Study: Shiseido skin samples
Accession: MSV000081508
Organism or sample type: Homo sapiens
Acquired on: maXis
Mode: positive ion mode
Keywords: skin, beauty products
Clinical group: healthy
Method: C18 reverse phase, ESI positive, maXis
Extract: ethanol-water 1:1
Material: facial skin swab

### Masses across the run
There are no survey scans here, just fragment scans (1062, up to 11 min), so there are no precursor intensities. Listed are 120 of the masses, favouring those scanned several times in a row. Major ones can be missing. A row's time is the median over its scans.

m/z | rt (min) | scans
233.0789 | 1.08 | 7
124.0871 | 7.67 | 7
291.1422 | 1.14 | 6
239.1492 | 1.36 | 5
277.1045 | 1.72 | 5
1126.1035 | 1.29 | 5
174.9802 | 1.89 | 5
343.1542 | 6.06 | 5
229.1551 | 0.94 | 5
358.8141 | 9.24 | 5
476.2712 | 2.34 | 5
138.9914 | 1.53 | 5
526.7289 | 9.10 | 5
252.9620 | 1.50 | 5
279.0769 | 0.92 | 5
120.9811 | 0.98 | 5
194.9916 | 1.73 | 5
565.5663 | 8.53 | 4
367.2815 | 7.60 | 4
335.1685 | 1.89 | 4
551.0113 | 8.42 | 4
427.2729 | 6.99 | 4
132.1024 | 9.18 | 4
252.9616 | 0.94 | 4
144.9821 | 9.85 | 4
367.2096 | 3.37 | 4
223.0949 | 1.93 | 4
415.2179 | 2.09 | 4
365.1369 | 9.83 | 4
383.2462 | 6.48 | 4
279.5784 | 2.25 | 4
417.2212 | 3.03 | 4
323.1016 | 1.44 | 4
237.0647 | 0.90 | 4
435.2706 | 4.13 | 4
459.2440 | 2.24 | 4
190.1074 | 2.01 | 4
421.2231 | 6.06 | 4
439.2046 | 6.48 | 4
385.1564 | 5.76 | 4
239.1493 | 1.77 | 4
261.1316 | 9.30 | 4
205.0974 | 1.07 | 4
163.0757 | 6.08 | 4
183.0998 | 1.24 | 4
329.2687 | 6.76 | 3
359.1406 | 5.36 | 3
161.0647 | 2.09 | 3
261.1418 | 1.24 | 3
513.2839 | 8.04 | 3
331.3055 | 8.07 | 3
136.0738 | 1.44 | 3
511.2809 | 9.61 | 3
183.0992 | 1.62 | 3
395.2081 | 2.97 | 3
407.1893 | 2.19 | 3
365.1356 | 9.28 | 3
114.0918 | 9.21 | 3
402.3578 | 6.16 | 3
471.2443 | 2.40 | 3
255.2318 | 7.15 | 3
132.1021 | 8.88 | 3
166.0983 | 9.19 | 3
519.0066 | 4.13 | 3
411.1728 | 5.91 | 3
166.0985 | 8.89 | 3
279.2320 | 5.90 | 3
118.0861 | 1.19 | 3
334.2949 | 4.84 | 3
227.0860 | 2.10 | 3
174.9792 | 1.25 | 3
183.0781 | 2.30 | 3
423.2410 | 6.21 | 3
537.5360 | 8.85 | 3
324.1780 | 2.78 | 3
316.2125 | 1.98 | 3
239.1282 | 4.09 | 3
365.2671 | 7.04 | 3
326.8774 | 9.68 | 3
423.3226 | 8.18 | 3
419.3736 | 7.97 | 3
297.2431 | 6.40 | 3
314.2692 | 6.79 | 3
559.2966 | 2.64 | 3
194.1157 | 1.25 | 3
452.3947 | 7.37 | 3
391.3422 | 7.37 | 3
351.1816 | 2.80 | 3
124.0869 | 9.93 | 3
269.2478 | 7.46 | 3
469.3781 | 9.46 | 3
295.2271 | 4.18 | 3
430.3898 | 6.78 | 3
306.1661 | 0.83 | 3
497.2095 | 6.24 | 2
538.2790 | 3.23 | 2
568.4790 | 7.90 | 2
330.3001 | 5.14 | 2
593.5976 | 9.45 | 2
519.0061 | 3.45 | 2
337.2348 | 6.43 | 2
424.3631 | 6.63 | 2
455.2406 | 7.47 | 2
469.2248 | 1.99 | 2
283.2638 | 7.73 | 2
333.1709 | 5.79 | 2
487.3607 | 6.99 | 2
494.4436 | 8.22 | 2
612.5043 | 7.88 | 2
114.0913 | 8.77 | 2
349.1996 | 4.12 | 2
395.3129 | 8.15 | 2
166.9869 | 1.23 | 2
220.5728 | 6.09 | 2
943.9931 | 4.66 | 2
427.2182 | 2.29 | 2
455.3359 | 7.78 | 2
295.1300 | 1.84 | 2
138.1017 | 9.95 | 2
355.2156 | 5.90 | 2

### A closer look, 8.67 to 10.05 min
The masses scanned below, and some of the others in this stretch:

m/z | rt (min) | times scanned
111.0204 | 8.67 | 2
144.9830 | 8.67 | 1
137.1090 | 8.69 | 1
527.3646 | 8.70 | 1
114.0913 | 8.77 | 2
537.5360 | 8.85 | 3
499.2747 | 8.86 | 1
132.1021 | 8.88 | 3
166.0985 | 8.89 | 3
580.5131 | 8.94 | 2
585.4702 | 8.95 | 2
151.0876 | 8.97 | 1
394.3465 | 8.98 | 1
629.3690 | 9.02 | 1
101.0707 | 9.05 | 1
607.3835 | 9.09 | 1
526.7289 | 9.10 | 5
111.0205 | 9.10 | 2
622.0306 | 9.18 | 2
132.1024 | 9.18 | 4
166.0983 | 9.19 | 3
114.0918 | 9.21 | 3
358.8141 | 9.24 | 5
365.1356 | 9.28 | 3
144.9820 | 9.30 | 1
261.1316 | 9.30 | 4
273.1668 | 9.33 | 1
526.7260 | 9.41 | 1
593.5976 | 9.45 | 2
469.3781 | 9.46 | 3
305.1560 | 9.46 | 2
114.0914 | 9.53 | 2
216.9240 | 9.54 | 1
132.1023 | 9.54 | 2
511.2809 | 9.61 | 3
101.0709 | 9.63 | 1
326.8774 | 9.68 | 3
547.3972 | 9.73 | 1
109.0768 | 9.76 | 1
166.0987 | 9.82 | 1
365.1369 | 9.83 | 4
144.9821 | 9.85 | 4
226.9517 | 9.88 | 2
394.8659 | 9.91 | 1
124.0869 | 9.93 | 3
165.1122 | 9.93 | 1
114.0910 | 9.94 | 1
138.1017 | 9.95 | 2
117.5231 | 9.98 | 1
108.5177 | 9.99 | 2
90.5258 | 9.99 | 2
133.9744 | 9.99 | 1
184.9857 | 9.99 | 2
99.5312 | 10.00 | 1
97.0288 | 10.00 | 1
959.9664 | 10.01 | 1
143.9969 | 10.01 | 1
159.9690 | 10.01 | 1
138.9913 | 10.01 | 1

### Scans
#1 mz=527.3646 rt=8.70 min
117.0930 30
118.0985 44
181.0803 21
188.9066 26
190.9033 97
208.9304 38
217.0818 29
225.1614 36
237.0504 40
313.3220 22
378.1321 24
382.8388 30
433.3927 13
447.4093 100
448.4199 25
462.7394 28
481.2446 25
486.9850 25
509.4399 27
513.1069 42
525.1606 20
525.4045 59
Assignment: Precursor loses SO3 to 447.4093. Low-mass fragments fit 118.0985 C4H12N3O+, 117.0930 C6H13O2+.

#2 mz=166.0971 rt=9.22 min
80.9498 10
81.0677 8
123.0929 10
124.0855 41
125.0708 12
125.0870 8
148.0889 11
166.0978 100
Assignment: C8H12N3O+; most likely C8H11N3O as [M+H]+. No structure assigned. Estimated probability 0.84.
Candidates for C8H11N3O [M+H]+, with the chance of each:
  CC(=O)Nc1ccc(C)c(N)n1 (in silico) (8%)
  CC(=O)Nc1cc(C)cc(N)n1 (in silico) (4%)
  CC(=O)Nc1nc(N)ccc1C (in silico) (3%)
  none of these (85%)
Fragment ions:
  m/z 123.0929 C7H11N2+
  m/z 124.0855 C6H10N3+
  m/z 125.0708 C6H9N2O+
  m/z 148.0889 C8H10N3+
  m/z 166.0978 C8H12N3O+ (precursor)

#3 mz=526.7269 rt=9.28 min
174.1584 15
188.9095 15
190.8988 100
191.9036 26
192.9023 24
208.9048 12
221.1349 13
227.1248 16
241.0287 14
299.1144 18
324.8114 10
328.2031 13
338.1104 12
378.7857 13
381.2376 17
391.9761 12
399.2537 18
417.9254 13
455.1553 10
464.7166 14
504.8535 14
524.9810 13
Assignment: Likely inorganic or metal-containing ion. A better scan would help confirm this. Estimated probability 0.78.

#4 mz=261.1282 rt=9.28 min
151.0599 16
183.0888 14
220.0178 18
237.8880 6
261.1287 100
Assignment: Ion formula probably C10H22NaO6+. This ion alone may not settle the call.

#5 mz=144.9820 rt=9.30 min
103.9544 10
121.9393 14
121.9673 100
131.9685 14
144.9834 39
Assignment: Likely inorganic or metal-containing ion. Estimated probability 0.80.

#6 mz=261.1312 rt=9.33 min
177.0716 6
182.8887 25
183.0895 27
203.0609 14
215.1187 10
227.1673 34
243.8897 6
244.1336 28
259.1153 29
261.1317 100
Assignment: Ion formula probably C10H22NaO6+. This ion alone may not settle the call.

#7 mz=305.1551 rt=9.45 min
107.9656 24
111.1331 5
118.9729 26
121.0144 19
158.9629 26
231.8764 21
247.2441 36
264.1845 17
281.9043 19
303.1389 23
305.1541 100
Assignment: Ion formula probably C16H22ClN4+. A better scan would help confirm this. Some main peaks are unassigned, so the spectrum may be mixed.

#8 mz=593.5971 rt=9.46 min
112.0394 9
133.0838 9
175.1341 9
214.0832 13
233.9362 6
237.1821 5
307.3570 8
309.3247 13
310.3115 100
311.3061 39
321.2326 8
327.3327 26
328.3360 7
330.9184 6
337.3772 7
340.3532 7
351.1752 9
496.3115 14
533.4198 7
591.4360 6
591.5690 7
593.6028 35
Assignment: Ion formula probably C38H77N2O2+. Estimated probability 0.58.
Candidates for C38H76N2O2 [M+H]+, with the chance of each:
  CCCCCCCCCCCCCCCCCC(=O)NCCNC(=O)CCCCCCCCCCCCCCCCC (43%)
  none of these (57%)
Fragment ions:
  m/z 112.0394 C5H6NO2+
  m/z 309.3247 C20H41N2+
  m/z 310.3115 C20H40NO+
  m/z 311.3061 C19H39N2O+
  m/z 593.6028 C38H77N2O2+ (precursor)

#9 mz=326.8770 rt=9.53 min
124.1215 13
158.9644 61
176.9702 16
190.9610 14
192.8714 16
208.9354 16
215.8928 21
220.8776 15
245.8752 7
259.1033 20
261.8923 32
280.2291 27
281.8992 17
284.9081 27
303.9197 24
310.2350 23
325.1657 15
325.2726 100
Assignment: Likely inorganic or metal-containing ion. A better scan would help confirm this. Estimated probability 0.73.

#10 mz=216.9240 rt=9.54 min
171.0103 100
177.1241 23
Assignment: Likely salt cluster ion: C2O2ClF3Na3+. A better scan would help confirm this. Estimated probability 0.95.

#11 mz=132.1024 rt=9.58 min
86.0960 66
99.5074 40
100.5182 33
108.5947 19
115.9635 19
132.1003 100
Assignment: C6H14NO2+; most likely C6H13NO2 as [M+H]+. No structure assigned.

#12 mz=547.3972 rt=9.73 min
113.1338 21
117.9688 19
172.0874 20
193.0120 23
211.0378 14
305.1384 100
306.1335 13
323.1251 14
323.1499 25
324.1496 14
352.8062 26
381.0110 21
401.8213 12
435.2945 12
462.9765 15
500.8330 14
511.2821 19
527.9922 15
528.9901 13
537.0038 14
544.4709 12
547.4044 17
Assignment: Ion formula C33H55O6+; adduct and structure open. A better scan would help confirm this.

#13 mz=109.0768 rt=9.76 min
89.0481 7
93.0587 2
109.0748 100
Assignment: Ion formula probably C6H9N2+. May be an in-source fragment.

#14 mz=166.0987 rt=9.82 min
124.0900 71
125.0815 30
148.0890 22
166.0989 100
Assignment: Ion formula C8H12N3O+; adduct and structure open. A better scan would help confirm this.

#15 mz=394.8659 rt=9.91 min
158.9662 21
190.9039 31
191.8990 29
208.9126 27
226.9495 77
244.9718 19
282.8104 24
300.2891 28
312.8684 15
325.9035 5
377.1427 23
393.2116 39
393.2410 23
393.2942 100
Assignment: Likely inorganic or metal-containing ion. A better scan would help confirm this. Estimated probability 0.76.

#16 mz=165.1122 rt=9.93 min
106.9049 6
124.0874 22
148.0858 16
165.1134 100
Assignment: Ion formula probably C8H13N4+. Estimated probability 0.53.
Fragment ions:
  m/z 124.0874 C6H10N3+
  m/z 148.0858 C8H10N3+
  m/z 165.1134 C8H13N4+ (precursor)

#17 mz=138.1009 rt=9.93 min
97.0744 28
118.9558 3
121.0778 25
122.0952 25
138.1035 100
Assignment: Ion formula probably C7H12N3+. A better scan would help confirm this. Estimated probability 0.90.
Fragment ions:
  m/z 97.0744 C5H9N2+
  m/z 121.0778 C7H9N2+
  m/z 138.1035 C7H12N3+ (precursor)

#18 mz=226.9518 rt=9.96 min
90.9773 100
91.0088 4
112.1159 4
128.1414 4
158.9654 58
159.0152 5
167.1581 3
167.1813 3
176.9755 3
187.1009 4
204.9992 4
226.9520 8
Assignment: Likely salt cluster ion. A better scan would help confirm this. Estimated probability 0.95.

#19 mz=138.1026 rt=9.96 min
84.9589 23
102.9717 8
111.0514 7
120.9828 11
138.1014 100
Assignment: Ion formula probably C7H12N3+. A better scan would help confirm this.

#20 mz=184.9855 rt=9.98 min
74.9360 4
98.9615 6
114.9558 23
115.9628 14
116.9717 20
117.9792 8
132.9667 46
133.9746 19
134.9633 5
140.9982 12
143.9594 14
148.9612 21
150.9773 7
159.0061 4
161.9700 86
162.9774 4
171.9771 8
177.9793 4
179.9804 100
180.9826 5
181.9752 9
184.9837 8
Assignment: Likely inorganic or metal-containing ion. Estimated probability 0.80.

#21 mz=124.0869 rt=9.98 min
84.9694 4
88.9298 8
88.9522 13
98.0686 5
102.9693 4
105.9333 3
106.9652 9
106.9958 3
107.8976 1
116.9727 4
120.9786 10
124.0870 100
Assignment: Ion formula probably C6H10N3+. A better scan would help confirm this.

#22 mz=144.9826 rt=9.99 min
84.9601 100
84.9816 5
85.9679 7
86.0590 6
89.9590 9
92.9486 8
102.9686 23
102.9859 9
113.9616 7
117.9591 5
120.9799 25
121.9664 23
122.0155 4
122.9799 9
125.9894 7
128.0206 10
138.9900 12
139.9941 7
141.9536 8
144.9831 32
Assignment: Likely inorganic or metal-containing ion. Estimated probability 0.80.

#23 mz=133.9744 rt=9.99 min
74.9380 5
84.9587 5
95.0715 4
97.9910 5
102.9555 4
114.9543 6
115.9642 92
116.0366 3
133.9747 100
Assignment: Likely inorganic or metal-containing ion. Estimated probability 0.80.

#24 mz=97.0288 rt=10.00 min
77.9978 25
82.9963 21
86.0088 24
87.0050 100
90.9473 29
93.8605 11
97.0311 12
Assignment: Ion formula probably C5H5O2+. A better scan would help confirm this. Some main peaks are unassigned, so the spectrum may be mixed.

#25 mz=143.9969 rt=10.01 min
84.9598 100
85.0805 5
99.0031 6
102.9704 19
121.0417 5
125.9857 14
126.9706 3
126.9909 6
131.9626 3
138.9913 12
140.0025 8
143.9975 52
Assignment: Likely inorganic or metal-containing ion. Estimated probability 0.80.

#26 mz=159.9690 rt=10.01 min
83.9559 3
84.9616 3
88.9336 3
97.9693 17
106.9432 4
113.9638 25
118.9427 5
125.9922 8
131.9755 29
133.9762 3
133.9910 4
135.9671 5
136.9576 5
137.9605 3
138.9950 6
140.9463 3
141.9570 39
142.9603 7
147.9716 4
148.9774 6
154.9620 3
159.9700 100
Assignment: Likely inorganic or metal-containing ion. Estimated probability 0.80.

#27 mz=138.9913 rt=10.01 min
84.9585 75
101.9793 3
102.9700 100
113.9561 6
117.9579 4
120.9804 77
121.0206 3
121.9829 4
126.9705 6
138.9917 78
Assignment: Likely calcium adduct ion: CaCH7O5+. Estimated probability 0.79.

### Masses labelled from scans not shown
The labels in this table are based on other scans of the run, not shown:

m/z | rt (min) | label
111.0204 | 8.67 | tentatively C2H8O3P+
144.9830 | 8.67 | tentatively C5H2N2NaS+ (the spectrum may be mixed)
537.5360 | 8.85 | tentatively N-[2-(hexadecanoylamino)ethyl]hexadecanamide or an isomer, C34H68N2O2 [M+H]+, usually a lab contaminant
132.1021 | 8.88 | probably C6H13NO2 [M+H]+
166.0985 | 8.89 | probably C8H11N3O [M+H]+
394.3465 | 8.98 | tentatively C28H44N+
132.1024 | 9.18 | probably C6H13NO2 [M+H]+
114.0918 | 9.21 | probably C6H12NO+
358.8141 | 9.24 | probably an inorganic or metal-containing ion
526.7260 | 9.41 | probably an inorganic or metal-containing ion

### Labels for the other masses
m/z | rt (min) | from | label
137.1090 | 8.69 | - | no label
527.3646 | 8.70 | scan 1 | no label
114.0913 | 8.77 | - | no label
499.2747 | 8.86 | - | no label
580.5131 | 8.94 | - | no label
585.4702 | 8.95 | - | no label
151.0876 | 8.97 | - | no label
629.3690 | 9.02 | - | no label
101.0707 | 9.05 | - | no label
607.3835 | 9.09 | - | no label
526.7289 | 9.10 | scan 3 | probably an inorganic or metal-containing ion
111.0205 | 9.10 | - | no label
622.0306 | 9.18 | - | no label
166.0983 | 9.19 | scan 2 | probably C8H11N3O [M+H]+
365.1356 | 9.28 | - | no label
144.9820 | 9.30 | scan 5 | probably an inorganic or metal-containing ion
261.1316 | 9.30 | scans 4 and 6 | tentatively C10H22NaO6+
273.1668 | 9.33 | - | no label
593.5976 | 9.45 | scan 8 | tentatively C38H77N2O2+
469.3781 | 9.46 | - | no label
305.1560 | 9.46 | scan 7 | tentatively C16H22ClN4+ (the spectrum may be mixed)
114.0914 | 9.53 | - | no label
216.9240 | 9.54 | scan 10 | probably a salt cluster ion
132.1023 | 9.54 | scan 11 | probably C6H13NO2 [M+H]+
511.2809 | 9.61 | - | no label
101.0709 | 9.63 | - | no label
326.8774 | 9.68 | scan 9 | probably an inorganic or metal-containing ion
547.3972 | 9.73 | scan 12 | probably C33H55O6+
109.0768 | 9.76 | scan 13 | tentatively C6H9N2+
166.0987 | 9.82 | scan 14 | probably C8H12N3O+
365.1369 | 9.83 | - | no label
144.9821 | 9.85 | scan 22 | probably an inorganic or metal-containing ion
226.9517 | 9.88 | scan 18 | probably a salt cluster ion
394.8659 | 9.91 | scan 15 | probably an inorganic or metal-containing ion
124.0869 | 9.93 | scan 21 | tentatively C6H10N3+
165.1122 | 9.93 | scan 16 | tentatively C8H13N4+
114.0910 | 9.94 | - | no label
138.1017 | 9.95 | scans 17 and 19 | tentatively C7H12N3+
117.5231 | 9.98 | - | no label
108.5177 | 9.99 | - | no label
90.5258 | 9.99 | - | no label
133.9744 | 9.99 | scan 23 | probably an inorganic or metal-containing ion
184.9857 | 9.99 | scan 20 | probably an inorganic or metal-containing ion
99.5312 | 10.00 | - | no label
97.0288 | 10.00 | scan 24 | tentatively C5H5O2+ (the spectrum may be mixed)
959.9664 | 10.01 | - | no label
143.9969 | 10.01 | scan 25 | probably an inorganic or metal-containing ion
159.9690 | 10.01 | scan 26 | probably an inorganic or metal-containing ion
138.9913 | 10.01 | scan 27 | probably a calcium adduct ion